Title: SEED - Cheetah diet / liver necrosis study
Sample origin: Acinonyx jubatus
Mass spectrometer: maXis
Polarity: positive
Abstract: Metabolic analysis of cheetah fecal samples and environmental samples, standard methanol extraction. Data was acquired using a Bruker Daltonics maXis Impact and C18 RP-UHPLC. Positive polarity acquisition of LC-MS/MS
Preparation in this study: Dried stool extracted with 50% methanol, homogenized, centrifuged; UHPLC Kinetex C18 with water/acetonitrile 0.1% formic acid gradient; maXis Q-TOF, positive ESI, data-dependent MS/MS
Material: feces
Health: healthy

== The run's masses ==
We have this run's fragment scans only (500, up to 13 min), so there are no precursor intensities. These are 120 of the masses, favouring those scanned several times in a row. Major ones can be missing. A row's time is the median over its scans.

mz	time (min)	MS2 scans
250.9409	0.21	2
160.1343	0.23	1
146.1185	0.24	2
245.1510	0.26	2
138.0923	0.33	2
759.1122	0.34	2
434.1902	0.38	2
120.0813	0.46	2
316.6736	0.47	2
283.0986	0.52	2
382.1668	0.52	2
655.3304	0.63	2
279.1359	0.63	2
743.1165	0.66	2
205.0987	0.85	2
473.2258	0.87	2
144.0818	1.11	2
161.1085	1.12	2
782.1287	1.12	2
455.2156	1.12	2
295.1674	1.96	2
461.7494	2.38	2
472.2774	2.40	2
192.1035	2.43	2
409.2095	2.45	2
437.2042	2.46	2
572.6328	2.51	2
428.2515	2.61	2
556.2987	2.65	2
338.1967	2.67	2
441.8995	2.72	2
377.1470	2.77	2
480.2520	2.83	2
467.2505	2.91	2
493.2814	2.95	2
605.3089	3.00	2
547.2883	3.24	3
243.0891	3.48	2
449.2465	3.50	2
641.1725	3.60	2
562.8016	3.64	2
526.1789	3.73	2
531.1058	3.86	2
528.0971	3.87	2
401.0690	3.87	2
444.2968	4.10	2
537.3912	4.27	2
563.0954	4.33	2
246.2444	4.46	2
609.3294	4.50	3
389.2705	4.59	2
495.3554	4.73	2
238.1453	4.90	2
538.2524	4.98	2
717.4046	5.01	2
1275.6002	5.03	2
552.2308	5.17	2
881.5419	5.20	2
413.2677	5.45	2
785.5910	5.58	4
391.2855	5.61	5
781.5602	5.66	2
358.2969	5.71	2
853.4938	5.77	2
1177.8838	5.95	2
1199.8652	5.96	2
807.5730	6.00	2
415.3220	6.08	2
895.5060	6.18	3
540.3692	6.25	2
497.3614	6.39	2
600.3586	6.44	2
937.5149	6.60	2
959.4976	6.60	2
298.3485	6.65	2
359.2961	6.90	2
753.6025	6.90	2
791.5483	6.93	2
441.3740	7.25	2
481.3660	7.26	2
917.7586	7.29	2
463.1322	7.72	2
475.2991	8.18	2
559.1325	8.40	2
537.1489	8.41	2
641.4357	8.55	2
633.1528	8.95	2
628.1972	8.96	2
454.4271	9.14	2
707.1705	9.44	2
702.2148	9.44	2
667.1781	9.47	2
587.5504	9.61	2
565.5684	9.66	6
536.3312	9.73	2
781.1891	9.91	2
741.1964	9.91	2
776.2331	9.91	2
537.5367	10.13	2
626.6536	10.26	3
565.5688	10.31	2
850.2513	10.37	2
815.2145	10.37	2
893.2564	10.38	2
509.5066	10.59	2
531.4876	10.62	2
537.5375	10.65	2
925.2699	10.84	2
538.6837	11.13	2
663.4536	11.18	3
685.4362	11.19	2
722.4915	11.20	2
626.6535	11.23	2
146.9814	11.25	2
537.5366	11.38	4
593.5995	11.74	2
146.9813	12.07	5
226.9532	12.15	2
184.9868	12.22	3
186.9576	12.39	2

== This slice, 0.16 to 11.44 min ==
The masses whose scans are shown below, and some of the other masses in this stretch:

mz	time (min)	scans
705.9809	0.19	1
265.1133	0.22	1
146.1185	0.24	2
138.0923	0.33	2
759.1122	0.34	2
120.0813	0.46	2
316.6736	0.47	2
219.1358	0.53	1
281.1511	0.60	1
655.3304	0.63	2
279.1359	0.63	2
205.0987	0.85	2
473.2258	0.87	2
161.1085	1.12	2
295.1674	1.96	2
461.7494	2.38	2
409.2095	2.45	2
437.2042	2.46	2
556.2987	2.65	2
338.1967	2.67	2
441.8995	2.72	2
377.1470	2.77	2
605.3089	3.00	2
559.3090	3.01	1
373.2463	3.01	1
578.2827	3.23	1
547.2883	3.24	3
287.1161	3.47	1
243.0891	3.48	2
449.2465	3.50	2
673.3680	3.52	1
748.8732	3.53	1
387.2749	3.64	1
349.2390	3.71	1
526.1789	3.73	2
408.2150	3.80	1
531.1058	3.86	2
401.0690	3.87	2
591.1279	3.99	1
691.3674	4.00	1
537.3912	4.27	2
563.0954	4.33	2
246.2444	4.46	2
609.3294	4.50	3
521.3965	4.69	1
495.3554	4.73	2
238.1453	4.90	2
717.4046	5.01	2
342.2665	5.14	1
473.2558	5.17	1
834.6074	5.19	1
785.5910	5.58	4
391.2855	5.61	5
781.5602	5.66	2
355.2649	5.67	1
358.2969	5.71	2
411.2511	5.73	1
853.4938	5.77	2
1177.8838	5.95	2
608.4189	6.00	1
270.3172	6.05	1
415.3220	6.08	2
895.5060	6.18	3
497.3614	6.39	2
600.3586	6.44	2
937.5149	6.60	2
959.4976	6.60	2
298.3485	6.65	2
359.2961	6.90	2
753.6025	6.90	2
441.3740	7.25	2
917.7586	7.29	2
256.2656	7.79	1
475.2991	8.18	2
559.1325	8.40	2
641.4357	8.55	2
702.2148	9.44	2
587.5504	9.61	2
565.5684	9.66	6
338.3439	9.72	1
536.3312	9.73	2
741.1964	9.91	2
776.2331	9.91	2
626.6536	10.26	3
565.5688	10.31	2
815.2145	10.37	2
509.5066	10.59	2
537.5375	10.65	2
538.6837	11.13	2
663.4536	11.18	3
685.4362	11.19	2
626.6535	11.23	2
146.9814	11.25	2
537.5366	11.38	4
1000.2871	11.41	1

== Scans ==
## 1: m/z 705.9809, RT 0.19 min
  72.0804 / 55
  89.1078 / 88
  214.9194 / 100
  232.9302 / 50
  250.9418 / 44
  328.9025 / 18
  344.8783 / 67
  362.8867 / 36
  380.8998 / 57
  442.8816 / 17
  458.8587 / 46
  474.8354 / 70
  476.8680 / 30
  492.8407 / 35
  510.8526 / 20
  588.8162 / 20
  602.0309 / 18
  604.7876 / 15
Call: Low-mass fragments fit 89.1078 C4H13N2+, 72.0804 C4H10N+.

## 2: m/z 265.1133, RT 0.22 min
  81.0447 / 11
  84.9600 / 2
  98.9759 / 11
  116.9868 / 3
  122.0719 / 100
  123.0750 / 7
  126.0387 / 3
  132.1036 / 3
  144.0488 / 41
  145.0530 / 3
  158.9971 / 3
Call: Putatively Thiamine (C12H17N4OS, [M]+): Cc1ncc(C[n+]2csc(CCO)c2C)c(=N)[nH]1. (Diazines).
Peak formulas, by exact mass:
- 81.0447: C4H5N2+ (loss of C8H12N2OS)
- 122.0719: C6H8N3+ (loss of C6H9NOS)
- 126.0387: C6H8NS+ (loss of C6H9N3O)
- 144.0488: C6H10NOS+ (loss of C6H7N3)

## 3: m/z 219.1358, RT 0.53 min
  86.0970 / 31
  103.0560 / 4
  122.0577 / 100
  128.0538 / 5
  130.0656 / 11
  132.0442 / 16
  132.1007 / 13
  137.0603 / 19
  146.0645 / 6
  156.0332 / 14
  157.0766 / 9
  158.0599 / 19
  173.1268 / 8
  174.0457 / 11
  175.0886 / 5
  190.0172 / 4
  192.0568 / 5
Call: Likely formula C9H18N2O4 ([M+H]+, ion C9H19N2O4+). Class: Carboxylic acids and derivatives.
Peak formulas, by exact mass:
- 86.0970: C5H12N+ (loss of C4H7NO4)
- 103.0560: C8H7+
- 130.0656: C9H8N+
- 132.1007: C6H14NO2+ (loss of C3H5NO2)
- 137.0603: C8H9O2+
Chance of each structure for C9H18N2O4 [M+H]+:
- Serylleucine, CC(C)CC(NC(=O)C(N)CO)C(=O)O: 12%
- none of these: 88%

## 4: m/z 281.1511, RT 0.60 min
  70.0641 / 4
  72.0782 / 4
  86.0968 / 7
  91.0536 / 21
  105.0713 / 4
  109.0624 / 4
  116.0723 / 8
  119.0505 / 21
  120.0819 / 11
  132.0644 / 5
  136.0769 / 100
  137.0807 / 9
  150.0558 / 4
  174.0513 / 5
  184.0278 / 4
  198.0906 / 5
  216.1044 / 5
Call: Formula C14H20N2O4, ion [M+H]+. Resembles Tyrosyl-Valine (CC(C)C(NC(=O)C(N)Cc1ccc(O)cc1)C(=O)O) but not peak for peak; possibly an isomer. (Organic acids and derivatives > Carboxylic acids and derivatives).
Peak formulas, by exact mass:
- 70.0641: C4H8N+
- 86.0968: C5H12N+ (loss of C9H9NO4)
- 91.0536: C7H7+ (loss of C7H14N2O4)
- 116.0723: C5H10NO2+ (loss of C9H11NO2)
- 119.0505: C8H7O+ (loss of C6H14N2O3)
- 136.0769: C8H10NO+ (loss of C6H11NO3)

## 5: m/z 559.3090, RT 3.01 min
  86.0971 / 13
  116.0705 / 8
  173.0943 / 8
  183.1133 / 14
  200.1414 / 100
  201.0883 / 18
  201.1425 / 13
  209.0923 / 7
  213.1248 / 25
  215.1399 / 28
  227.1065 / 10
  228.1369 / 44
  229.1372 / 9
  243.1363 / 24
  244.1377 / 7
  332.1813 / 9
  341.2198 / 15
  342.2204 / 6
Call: Likely formula C24H42N6O9 ([M+H]+, ion C24H43N6O9+).
Peak formulas, by exact mass:
- 86.0971: C5H12N+
- 116.0705: C5H10NO2+
- 173.0943: C7H13N2O3+
- 183.1133: C9H15N2O2+
- 200.1414: C9H18N3O2+
- 209.0923: C10H13N2O3+
- 213.1248: C10H17N2O3+
- 215.1399: C10H19N2O3+

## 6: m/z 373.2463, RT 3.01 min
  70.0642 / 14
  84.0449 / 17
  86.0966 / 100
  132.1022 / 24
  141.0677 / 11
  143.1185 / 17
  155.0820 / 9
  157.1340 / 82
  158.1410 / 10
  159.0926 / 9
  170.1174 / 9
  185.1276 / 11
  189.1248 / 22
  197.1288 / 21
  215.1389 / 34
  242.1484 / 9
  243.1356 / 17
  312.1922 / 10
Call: Best ion formula, uncertain: C17H33N4O5+. Another ion of the same compound would help confirm this.
Peak formulas, by exact mass:
- 70.0642: C4H8N+
- 84.0449: C4H6NO+
- 86.0966: C5H12N+
- 132.1022: C6H14NO2+
- 141.0677: C6H9N2O2+
- 143.1185: C7H15N2O+
- 155.0820: C7H11N2O2+
- 157.1340: C8H17N2O+
- 159.0926: C10H11N2+
- 170.1174: C9H16NO2+
- 185.1276: C9H17N2O2+ (loss of C8H16N2O3)
- 189.1248: C8H17N2O3+ (loss of C9H16N2O2)
- 197.1288: C10H17N2O2+ (loss of C7H16N2O3)
- 215.1389: C10H19N2O3+ (loss of C7H14N2O2)
- 242.1484: C11H20N3O3+ (loss of C6H13NO2)
- 243.1356: C11H19N2O4+ (loss of C6H14N2O)
- 312.1922: C15H26N3O4+ (loss of C2H7NO)

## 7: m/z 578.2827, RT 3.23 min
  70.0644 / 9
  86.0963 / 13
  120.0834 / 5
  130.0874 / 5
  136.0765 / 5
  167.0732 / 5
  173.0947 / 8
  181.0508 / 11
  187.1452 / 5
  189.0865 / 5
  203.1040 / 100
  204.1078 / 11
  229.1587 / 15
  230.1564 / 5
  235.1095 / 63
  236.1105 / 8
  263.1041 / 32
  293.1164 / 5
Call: Likely formula C27H39N5O9 ([M+H]+, ion C27H40N5O9+). Class: Polypeptides.
Peak formulas, by exact mass:
- 70.0644: C4H8N+
- 86.0963: C5H12N+
- 130.0874: C6H12NO2+
- 136.0765: C8H10NO+
- 173.0947: C7H13N2O3+
- 187.1452: C9H19N2O2+
- 203.1040: C8H15N2O4+
- 230.1564: C15H20NO+
- 235.1095: C12H15N2O3+
- 263.1041: C13H15N2O4+
Chance of each structure for C27H39N5O9 [M+H]+:
- CC(C)CC(NC(=O)C(Cc1ccccc1)NC(=O)C(N)CC(=O)O)C(=O)N1CCCC1C(=O)NC(CO)C(=O)O (in silico): 11%
- CCC(C)C(NC(=O)C(Cc1ccccc1)NC(=O)C(N)CC(=O)O)C(=O)N1CCCC1C(=O)NC(CO)C(=O)O (in silico): 7%
- none of these: 82%

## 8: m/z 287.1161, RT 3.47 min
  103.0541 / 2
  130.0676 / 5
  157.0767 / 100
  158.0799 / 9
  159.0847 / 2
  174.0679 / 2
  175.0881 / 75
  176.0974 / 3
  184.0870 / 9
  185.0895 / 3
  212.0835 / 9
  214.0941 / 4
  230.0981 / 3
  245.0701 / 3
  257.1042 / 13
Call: Formula candidates: C14H15N4O3+, score 0.20. Losses from the precursor: CH2O to 257.1042.

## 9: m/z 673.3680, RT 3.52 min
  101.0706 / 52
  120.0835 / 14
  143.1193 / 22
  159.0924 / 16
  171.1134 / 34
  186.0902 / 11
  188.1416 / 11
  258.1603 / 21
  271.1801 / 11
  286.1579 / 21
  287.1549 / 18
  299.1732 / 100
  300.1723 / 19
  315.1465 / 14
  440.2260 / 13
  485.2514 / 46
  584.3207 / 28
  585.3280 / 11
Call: Likely formula C32H48N8O8 ([M+H]+, ion C32H49N8O8+).
Peak formulas, by exact mass:
- 101.0706: C4H9N2O+
- 143.1193: C7H15N2O+
- 159.0924: C10H11N2+
- 171.1134: C8H15N2O2+
- 188.1416: C8H18N3O2+
- 300.1723: C17H22N3O2+
- 584.3207: C29H42N7O6+ (loss of C3H7NO2)
Chance of each structure for C32H48N8O8 [M+H]+:
- CC(C)CC(NC(=O)CN)C(=O)NC(CCC(N)=O)C(=O)NC(Cc1c[nH]c2ccccc12)C(=O)NC(C(=O)NC(C)C(=O)O)C(C)C (in silico): 10%
- none of these: 90%

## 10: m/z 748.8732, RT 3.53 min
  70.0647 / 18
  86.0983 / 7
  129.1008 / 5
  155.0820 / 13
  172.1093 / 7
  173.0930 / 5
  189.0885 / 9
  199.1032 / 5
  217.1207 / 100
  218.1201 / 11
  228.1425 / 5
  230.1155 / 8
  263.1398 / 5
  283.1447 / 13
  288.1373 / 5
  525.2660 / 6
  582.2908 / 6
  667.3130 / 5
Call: Low-mass fragments fit 86.0983 C5H12N+, 70.0647 C4H8N+. Possible markers: 70.0647 (proline immonium).

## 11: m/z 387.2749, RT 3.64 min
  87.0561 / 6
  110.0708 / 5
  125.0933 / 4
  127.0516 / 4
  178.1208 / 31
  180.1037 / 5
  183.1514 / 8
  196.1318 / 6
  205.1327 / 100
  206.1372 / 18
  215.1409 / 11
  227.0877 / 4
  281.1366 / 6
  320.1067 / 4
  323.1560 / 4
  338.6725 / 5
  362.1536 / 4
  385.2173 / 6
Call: Best ion formula, uncertain: C20H36N4NaO2+.
Peak formulas, by exact mass:
- 87.0561: C3H7N2O+
- 125.0933: C6H14NaO+
- 178.1208: C9H17NNaO+
- 180.1037: C10H14NO2+
- 183.1514: C10H19N2O+
- 196.1318: C9H19NNaO2+ (loss of C11H17N3)
- 215.1409: C13H20NaO+ (loss of C7H16N4O)

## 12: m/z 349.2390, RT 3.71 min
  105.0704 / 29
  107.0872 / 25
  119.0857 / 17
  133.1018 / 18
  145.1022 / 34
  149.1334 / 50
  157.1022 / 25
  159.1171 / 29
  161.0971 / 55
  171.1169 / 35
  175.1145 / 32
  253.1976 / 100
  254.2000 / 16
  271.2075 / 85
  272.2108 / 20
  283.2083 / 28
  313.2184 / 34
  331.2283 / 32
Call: Likely formula C21H32O4 ([M+H]+, ion C21H33O4+). Class: Steroids and steroid derivatives.
Peak formulas, by exact mass:
- 105.0704: C8H9+
- 107.0872: C8H11+
- 119.0857: C9H11+
- 133.1018: C10H13+
- 145.1022: C11H13+
- 149.1334: C11H17+
- 157.1022: C12H13+ (loss of C9H20O4)
- 159.1171: C12H15+ (loss of C9H18O4)
- 161.0971: C11H13O+ (loss of C10H20O3)
- 171.1169: C13H15+ (loss of C8H18O4)
- 175.1145: C12H15O+ (loss of C9H18O3)
- 253.1976: C19H25+
- 271.2075: C19H27O+ (loss of C2H6O3)
- 283.2083: C20H27O+
- 313.2184: C21H29O2+ (loss of 2 H2O)
- 331.2283: C21H31O3+ (loss of H2O)
Chance of each structure for C21H32O4 [M+H]+:
- CC(=O)C1(O)CCC2C3CCC4CC(O)CCC4(C)C3C(=O)CC21C: 44%
- Alfadolone, CC12CC(=O)C3C(CCC4CC(O)CCC43C)C1CCC2C(=O)CO: 30%
- CC(=O)C1(O)CCC2C3CC(=O)C4CC(O)CCC4(C)C3CCC21C: 6%
- none of these: 20%

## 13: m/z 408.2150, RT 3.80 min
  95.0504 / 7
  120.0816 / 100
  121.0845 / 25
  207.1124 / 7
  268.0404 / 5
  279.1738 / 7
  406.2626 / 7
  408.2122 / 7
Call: Likely formula C20H29N3O6 ([M+H]+, ion C20H30N3O6+). Class: Carboxylic acids and derivatives.
Peak formulas, by exact mass:
- 95.0504: C6H7O+
- 120.0816: C8H10N+
- 207.1124: C11H15N2O2+
- 279.1738: C15H23N2O3+ (loss of C5H7NO3)
- 408.2122: C20H30N3O6+ precursor

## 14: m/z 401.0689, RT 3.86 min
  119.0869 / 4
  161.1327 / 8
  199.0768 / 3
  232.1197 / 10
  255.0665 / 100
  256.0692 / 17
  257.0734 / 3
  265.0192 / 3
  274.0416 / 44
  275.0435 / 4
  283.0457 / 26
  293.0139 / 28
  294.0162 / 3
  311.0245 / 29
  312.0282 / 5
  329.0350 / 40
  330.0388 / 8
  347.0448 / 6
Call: Formula candidates: C15H17N2O9S+, score 0.15.

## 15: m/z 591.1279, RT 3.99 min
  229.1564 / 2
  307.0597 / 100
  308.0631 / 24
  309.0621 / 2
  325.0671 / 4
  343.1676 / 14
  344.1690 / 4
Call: Composition C32H24NaO10+; not identified further. Class: Isoflavonoids.

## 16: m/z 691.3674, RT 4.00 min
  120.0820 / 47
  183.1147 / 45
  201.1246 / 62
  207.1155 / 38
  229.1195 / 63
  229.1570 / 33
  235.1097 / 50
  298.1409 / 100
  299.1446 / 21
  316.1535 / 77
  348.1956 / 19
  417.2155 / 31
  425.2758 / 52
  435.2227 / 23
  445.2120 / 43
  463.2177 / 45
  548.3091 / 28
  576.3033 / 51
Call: Likely formula C33H50N6O10 ([M+H]+, ion C33H51N6O10+). Class: Polypeptides.
Peak formulas, by exact mass:
- 120.0820: C8H10N+
- 183.1147: C9H15N2O2+
- 201.1246: C9H17N2O3+
- 229.1570: C11H21N2O3+
- 235.1097: C12H15N2O3+
- 576.3033: C28H42N5O8+ (loss of C5H9NO2)
Chance of each structure for C33H50N6O10 [M+H]+:
- CCC(C)C(NC(=O)C(Cc1ccccc1)NC(=O)C(CO)NC(=O)C(CC(C)C)NC(=O)C(N)CC(=O)O)C(=O)N1CCCC1C(=O)O (in silico): 7%
- CCC(C)C(NC(=O)C(N)CC(=O)O)C(=O)NC(CO)C(=O)NC(Cc1ccccc1)C(=O)NC(C(=O)N1CCCC1C(=O)O)C(C)CC (in silico): 4%
- none of these: 89%

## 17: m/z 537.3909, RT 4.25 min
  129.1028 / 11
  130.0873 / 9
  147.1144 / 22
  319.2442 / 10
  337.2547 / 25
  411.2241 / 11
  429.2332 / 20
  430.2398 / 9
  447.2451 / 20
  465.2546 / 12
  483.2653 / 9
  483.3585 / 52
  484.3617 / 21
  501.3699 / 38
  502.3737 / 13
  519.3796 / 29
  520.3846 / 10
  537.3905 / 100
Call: Likely formula C30H52N2O6 ([M+H]+, ion C30H53N2O6+). Class: Steroids and steroid derivatives.
Peak formulas, by exact mass:
- 129.1028: C6H13N2O+
- 130.0873: C6H12NO2+
- 147.1144: C6H15N2O2+
- 483.3585: C30H47N2O3+ (loss of 3 H2O)
- 501.3699: C30H49N2O4+ (loss of 2 H2O)
- 519.3796: C30H51N2O5+ (loss of H2O)
- 537.3905: C30H53N2O6+ precursor

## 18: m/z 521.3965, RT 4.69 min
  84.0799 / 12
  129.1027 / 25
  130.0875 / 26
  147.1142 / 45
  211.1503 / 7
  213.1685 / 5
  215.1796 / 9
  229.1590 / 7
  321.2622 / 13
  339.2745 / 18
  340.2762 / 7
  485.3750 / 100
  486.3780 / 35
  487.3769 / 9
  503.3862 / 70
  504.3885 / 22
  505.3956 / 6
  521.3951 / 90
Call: Lys-DCA, C30H52N2O5, [M+H]+, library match (level 2). SMILES CC(CCC(=O)NC(CCCCN)C(=O)O)C1CCC2C3CCC4CC(O)CCC4(C)C3CC(O)C12C The isomer Lys-CDCA (CC(CCC(=O)NC(CCCCN)C(=O)O)C1CCC2C3C(O)CC4CC(O)CCC4(C)C3CCC12C) fits about as well.
Peak formulas, by exact mass:
- 84.0799: C5H10N+
- 129.1027: C6H13N2O+
- 130.0875: C6H12NO2+
- 147.1142: C6H15N2O2+
- 211.1503: C16H19+
- 215.1796: C16H23+
- 229.1590: C16H21O+
- 321.2622: C17H37O5+
- 485.3750: C30H49N2O3+ (loss of 2 H2O)
- 503.3862: C30H51N2O4+ (loss of H2O)
- 521.3951: C30H53N2O5+ precursor

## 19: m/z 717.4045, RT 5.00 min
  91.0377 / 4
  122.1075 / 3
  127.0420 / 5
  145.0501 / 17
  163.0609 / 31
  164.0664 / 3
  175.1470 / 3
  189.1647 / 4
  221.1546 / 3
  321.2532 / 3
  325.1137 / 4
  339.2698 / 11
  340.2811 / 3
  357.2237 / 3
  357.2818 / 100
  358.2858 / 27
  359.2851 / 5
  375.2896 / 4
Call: Composition C36H61O14+; not identified further. Class: Steroids and steroid derivatives.
Peak formulas, by exact mass:
- 91.0377: C3H7O3+
- 145.0501: C6H9O4+
- 163.0609: C6H11O5+
- 189.1647: C14H21+
- 339.2698: C24H35O+
- 357.2818: C24H37O2+
- 375.2896: C24H39O3+

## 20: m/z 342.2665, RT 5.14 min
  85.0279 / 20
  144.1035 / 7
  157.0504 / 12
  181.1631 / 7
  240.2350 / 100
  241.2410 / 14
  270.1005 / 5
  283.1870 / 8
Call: Composition C19H36NO4+; not identified further. Class: Fatty Acyls.
Peak formulas, by exact mass:
- 85.0279: C4H5O2+
- 144.1035: C7H14NO2+ (loss of C12H22O2)
- 157.0504: C7H9O4+ (loss of C12H27N)
- 240.2350: C15H30NO+ (loss of C4H6O3)

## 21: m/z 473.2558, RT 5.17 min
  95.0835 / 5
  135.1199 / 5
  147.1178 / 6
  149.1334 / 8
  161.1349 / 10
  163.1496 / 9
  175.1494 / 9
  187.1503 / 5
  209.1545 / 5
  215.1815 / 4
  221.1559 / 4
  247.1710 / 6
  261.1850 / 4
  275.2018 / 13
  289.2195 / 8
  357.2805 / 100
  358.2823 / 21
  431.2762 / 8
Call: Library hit: Ursodeoxycholic acid 3-sulfate; C24H40O7S; [M+H]+; CC(CCC(=O)O)C1CCC2C3C(O)CC4CC(OS(=O)(=O)O)CCC4(C)C3CCC12C. Belongs to Lipids and lipid-like molecules / Steroids and steroid derivatives.
Peak formulas, by exact mass:
- 147.1178: C11H15+
- 149.1334: C11H17+
- 163.1496: C12H19+
- 175.1494: C13H19+
- 187.1503: C14H19+
- 209.1545: C13H21O2+
- 247.1710: C16H23O2+
- 261.1850: C17H25O2+
- 275.2018: C18H27O2+ (loss of C6H14O5S)
- 357.2805: C21H41O2S+ (loss of C3O5)

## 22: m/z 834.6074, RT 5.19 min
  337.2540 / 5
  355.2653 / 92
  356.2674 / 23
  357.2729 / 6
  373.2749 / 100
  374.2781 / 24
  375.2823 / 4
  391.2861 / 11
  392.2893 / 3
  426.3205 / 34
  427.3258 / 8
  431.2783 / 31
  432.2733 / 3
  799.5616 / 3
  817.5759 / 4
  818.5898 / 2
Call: Composition C48H84NO10+; not identified further. Class: Steroids and steroid derivatives.
Peak formulas, by exact mass:
- 337.2540: C24H33O+
- 355.2653: C24H35O2+
- 373.2749: C24H37O3+
- 391.2861: C24H39O4+

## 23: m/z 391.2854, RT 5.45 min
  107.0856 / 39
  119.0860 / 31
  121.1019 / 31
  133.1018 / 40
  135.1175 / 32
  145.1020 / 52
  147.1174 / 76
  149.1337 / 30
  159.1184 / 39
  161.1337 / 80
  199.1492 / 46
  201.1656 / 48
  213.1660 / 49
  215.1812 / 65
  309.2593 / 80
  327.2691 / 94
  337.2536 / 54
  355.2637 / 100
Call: Neutral formula C24H38O4 ([M+H]+); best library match 12-Ketolithocholic acid, SMILES CC(CCC(=O)O)C1CCC2C3CCC4CC(O)CCC4(C)C3CC(=O)C12C. Class: Lipids and lipid-like molecules / Steroids and steroid derivatives.
Peak formulas, by exact mass:
- 107.0856: C8H11+
- 119.0860: C9H11+
- 121.1019: C9H13+
- 133.1018: C10H13+
- 135.1175: C10H15+
- 145.1020: C11H13+
- 147.1174: C11H15+
- 149.1337: C11H17+
- 159.1184: C12H15+
- 161.1337: C12H17+
- 199.1492: C15H19+ (loss of C9H20O4)
- 201.1656: C15H21+ (loss of C9H18O4)
- 213.1660: C16H21+ (loss of C8H18O4)
- 215.1812: C16H23+ (loss of C8H16O4)
- 309.2593: C23H33+
- 327.2691: C23H35O+ (loss of CH2O2 + H2O)
- 337.2536: C24H33O+ (loss of 3 H2O)
- 355.2637: C24H35O2+ (loss of 2 H2O)

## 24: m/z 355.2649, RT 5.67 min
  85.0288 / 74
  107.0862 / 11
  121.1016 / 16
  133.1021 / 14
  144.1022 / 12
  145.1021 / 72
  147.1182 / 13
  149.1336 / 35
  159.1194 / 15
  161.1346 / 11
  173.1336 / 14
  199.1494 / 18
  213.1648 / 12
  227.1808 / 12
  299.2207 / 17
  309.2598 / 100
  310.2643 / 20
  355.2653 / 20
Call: This mass peaks at the same time as that of scan 23, and the two masses fit one molecule, C24H38O4, as [M+H]+ there and [M+H-2H2O]+ here. So this ion is probably C24H35O2+.
Peak formulas, by exact mass:
- 85.0288: C4H5O2+
- 107.0862: C8H11+
- 121.1016: C9H13+
- 133.1021: C10H13+
- 145.1021: C11H13+
- 147.1182: C11H15+
- 149.1336: C11H17+
- 159.1194: C12H15+ (loss of C12H20O2)
- 161.1346: C12H17+ (loss of C12H18O2)
- 173.1336: C13H17+ (loss of C11H18O2)
- 199.1494: C15H19+ (loss of C9H16O2)
- 213.1648: C16H21+ (loss of C8H14O2)
- 227.1808: C17H23+ (loss of C7H12O2)
- 309.2598: C23H33+ (loss of CH2O2)
- 355.2653: C24H35O2+ precursor

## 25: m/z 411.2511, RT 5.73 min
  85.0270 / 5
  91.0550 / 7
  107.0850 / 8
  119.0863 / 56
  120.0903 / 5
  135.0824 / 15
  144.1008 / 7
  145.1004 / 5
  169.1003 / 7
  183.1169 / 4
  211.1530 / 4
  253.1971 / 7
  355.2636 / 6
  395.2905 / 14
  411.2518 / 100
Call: Likely formula C24H36O4 ([M+Na]+, ion C24H36NaO4+). Class: Steroids and steroid derivatives.
Peak formulas, by exact mass:
- 85.0270: C2H6NaO2+
- 91.0550: C7H7+
- 119.0863: C9H11+
- 135.0824: C9H11O+
- 411.2518: C24H36NaO4+ precursor
Chance of each structure for C24H36O4 [M+Na]+:
- 3,12-Diketocholanic acid, CC(CCC(=O)O)C1CCC2C3CCC4CC(=O)CCC4(C)C3CC(=O)C12C: 45%
- 7alpha-hydroxy-3-oxochol-4-en-24-oate, CC(CCC(=O)O)C1CCC2C3C(O)CC4=CC(=O)CCC4(C)C3CCC12C: 23%
- 3,6-Diketocholanic acid, CC(CCC(=O)O)C1CCC2C3CC(=O)C4CC(=O)CCC4(C)C3CCC12C: 8%
- none of these: 24%

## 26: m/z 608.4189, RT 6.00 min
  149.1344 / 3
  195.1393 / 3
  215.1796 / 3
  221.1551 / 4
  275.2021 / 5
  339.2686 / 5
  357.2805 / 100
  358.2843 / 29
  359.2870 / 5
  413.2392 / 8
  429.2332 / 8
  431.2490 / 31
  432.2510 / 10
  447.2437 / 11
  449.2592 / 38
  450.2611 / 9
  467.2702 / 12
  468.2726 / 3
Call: Formula candidates: C34H58NO8+, score 0.24.

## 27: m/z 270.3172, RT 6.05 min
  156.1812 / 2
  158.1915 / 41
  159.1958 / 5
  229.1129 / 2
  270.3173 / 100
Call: Composition C18H40N+; not identified further. Class: Organonitrogen compounds.
Peak formulas, by exact mass:
- 158.1915: C10H24N+ (loss of C8H16)
- 270.3173: C18H40N+ precursor
Chance of each structure for C18H40N [M]+:
- Dimethyldioctylammonium, CCCCCCCC[N+](C)(C)CCCCCCCC: 47%
- none of these: 53%

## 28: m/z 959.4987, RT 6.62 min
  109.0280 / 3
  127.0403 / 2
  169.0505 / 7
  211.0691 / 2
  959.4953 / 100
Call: Likely formula C49H76O17 ([M+Na]+, ion C49H76NaO17+). Another ion of the same compound would help confirm this.
Peak formulas, by exact mass:
- 127.0403: C6H7O3+
- 169.0505: C8H9O4+
- 959.4953: C49H76NaO17+ precursor

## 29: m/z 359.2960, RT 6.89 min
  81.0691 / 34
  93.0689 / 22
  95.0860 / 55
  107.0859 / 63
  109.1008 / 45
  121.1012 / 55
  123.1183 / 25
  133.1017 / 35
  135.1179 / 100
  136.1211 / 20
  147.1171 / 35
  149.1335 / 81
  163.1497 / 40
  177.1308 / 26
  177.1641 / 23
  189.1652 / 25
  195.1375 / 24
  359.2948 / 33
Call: Composition C24H39O2+; not identified further. Class: Steroids and steroid derivatives.
Peak formulas, by exact mass:
- 81.0691: C6H9+
- 93.0689: C7H9+
- 95.0860: C7H11+
- 107.0859: C8H11+
- 109.1008: C8H13+
- 121.1012: C9H13+
- 123.1183: C9H15+
- 133.1017: C10H13+
- 135.1179: C10H15+
- 147.1171: C11H15+
- 149.1335: C11H17+
- 163.1497: C12H19+ (loss of C12H20O2)
- 177.1641: C13H21+ (loss of C11H18O2)
- 189.1652: C14H21+ (loss of C10H18O2)
- 195.1375: C12H19O2+ (loss of C12H20)
- 359.2948: C24H39O2+ precursor

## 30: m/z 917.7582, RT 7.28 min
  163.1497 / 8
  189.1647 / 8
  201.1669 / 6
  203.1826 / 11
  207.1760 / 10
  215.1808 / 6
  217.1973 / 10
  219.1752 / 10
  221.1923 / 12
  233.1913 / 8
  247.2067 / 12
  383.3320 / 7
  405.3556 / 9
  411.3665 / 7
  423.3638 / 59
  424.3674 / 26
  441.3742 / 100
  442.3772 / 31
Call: Composition C60H101O6+; not identified further. Class: Prenol lipids.
Peak formulas, by exact mass:
- 163.1497: C12H19+
- 189.1647: C14H21+
- 201.1669: C15H21+
- 203.1826: C15H23+
- 207.1760: C14H23O+
- 215.1808: C16H23+
- 217.1973: C16H25+
- 219.1752: C15H23O+
- 221.1923: C15H25O+
- 233.1913: C16H25O+
- 247.2067: C17H27O+
- 383.3320: C27H43O+
- 411.3665: C29H47O+
- 423.3638: C30H47O+
- 441.3742: C30H49O2+

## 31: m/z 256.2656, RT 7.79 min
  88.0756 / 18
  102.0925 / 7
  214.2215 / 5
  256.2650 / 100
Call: Likely formula C16H33NO ([M+H]+, ion C16H34NO+).
Peak formulas, by exact mass:
- 88.0756: C4H10NO+ (loss of C12H24)
- 102.0925: C5H12NO+ (loss of C11H22)
- 256.2650: C16H34NO+ precursor
Chance of each structure for C16H33NO [M+H]+:
- N-(12-methyltridecyl)acetamide, CC(=O)NCCCCCCCCCCCC(C)C: 22%
- 10-methyl-N-propan-2-yldodecanamide, CCC(C)CCCCCCCCC(=O)NC(C)C: 14%
- Palmitamide, CCCCCCCCCCCCCCCC(N)=O: 9%
- N-propan-2-yltridecanamide, CCCCCCCCCCCCC(=O)NC(C)C: 9%
- N-methylpentadecanamide, CCCCCCCCCCCCCCC(=O)NC: 4%
- none of these: 42%

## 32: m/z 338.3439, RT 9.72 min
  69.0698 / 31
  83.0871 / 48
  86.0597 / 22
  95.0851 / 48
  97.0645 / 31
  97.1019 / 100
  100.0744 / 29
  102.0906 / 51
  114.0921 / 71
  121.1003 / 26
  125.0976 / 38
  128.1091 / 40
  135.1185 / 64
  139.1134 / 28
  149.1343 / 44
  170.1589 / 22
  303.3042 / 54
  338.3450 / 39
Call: Level 3: C22H43NO | [M+H]+ | FA 22:1 amide or isomer. Compound class: fatty acid amide.
Peak formulas, by exact mass:
- 69.0698: C5H9+
- 83.0871: C6H11+
- 86.0597: C4H8NO+
- 95.0851: C7H11+
- 97.0645: C6H9O+
- 97.1019: C7H13+
- 100.0744: C5H10NO+
- 114.0921: C6H12NO+
- 121.1003: C9H13+
- 125.0976: C8H13O+
- 128.1091: C7H14NO+
- 135.1185: C10H15+
- 139.1134: C9H15O+ (loss of C13H29N)
- 149.1343: C11H17+
- 303.3042: C22H39+ (loss of H2O + NH3)
- 338.3450: C22H44NO+ precursor

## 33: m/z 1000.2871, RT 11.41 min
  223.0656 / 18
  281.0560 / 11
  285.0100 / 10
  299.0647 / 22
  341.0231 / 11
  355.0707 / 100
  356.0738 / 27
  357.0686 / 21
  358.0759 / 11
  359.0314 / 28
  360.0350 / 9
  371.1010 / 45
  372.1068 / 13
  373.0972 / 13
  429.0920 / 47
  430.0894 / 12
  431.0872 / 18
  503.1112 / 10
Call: Reads as siloxane background ion.

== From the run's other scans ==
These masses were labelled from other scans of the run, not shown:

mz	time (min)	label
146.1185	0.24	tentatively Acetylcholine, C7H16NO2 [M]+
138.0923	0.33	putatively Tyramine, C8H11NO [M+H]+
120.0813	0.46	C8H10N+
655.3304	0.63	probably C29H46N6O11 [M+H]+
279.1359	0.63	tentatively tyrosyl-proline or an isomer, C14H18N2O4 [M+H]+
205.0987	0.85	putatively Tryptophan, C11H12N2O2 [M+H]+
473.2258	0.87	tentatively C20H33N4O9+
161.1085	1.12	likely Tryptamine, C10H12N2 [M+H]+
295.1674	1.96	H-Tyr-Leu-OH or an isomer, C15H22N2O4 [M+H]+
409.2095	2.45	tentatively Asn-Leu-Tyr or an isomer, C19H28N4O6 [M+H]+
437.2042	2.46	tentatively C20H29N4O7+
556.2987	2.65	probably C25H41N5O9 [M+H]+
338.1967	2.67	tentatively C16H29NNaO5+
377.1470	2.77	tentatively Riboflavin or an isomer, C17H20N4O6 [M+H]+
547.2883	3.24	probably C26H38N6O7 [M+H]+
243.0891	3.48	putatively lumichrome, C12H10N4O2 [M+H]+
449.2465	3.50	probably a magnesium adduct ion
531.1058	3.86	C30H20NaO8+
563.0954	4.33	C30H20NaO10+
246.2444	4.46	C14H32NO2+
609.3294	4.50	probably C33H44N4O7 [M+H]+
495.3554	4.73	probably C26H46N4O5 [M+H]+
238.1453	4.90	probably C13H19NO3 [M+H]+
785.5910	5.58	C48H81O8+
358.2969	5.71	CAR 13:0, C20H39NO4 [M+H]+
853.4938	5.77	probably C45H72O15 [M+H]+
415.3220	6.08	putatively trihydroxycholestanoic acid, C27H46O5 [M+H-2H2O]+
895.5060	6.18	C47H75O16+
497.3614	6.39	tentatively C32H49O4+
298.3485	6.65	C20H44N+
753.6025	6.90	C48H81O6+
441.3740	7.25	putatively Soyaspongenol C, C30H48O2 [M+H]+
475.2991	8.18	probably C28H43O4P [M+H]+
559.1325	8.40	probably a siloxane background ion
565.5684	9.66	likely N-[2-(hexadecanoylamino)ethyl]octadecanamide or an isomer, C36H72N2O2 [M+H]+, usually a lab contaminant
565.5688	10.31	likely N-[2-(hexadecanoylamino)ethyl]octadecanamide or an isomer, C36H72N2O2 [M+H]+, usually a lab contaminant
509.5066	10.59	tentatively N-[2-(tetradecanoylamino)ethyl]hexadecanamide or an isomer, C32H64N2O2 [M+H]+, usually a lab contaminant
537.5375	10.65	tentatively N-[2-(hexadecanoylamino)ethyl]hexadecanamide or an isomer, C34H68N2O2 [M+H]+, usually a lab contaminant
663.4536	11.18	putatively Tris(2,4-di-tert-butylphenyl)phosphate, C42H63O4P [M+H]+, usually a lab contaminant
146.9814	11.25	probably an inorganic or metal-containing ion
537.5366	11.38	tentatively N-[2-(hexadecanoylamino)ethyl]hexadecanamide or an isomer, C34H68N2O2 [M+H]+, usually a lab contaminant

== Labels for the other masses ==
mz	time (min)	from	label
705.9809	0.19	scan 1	unknown
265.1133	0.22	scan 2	putatively Thiamine, C12H17N4OS [M]+
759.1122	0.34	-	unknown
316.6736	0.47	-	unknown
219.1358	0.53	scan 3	probably C9H18N2O4 [M+H]+
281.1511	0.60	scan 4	tentatively Tyrosyl-Valine or an isomer, C14H20N2O4 [M+H]+
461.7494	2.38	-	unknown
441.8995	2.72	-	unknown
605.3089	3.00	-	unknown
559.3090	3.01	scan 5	probably C24H42N6O9 [M+H]+
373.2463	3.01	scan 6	tentatively C17H33N4O5+
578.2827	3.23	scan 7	probably C27H39N5O9 [M+H]+
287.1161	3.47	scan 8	unknown
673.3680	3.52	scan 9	probably C32H48N8O8 [M+H]+
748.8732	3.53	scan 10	unknown
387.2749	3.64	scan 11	tentatively C20H36N4NaO2+
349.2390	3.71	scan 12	probably C21H32O4 [M+H]+
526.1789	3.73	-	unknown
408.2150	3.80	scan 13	probably C20H29N3O6 [M+H]+
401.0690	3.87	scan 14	unknown
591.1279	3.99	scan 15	C32H24NaO10+
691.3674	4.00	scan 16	probably C33H50N6O10 [M+H]+
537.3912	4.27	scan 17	probably C30H52N2O6 [M+H]+
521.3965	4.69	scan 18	putatively Lys-DCA or an isomer, C30H52N2O5 [M+H]+
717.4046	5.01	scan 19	C36H61O14+
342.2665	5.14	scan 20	C19H36NO4+
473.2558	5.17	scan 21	putatively Ursodeoxycholic acid 3-sulfate, C24H40O7S [M+H]+
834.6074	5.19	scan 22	C48H84NO10+
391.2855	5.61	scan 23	putatively 12-Ketolithocholic acid, C24H38O4 [M+H]+
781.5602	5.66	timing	probably [2M+H]+ of the molecule that gives 391.2855 (putatively 12-Ketolithocholic acid)
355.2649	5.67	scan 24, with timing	probably [M+H-2H2O]+ of the molecule that gives 391.2855 (putatively 12-Ketolithocholic acid)
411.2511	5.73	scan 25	probably C24H36O4 [M+Na]+
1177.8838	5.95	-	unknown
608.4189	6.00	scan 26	unknown
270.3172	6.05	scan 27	C18H40N+
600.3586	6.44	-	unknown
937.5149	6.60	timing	probably [M+H]+ of the molecule that gives 959.4976 (C49H76O17)
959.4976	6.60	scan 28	probably C49H76O17 [M+Na]+
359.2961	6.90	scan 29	C24H39O2+
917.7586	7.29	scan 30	C60H101O6+
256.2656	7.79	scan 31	probably C16H33NO [M+H]+
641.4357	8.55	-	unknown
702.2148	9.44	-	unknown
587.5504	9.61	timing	probably [M+Na]+ of the molecule that gives 565.5684 (likely N-[2-(hexadecanoylamino)ethyl]octadecanamide or an isomer), usually a lab contaminant
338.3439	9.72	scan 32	tentatively FA 22:1 amide or an isomer, C22H43NO [M+H]+, usually a lab contaminant
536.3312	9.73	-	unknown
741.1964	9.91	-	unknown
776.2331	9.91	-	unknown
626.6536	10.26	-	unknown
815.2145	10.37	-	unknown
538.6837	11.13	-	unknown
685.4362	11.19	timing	probably [M+Na]+ of the molecule that gives 663.4536 (putatively Tris(2,4-di-tert-butylphenyl)phosphate), usually a lab contaminant
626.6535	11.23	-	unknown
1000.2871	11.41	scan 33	probably a siloxane background ion

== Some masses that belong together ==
- At 5.61 min, 3 masses probably come from one molecule, putatively 12-Ketolithocholic acid (C24H38O4): 391.2855 [M+H]+, 355.2649 [M+H-2H2O]+ and 781.5602 [2M+H]+.
- At 6.60 min, 2 masses probably come from one molecule, C49H76O17: 959.4976 [M+Na]+ and 937.5149 [M+H]+.
- At 9.66 min, 2 masses probably come from one molecule, likely N-[2-(hexadecanoylamino)ethyl]octadecanamide or an isomer (C36H72N2O2), usually a lab contaminant: 565.5684 [M+H]+ and 587.5504 [M+Na]+.
- At 11.18 min, 2 masses probably come from one molecule, putatively Tris(2,4-di-tert-butylphenyl)phosphate (C42H63O4P), usually a lab contaminant: 663.4536 [M+H]+ and 685.4362 [M+Na]+.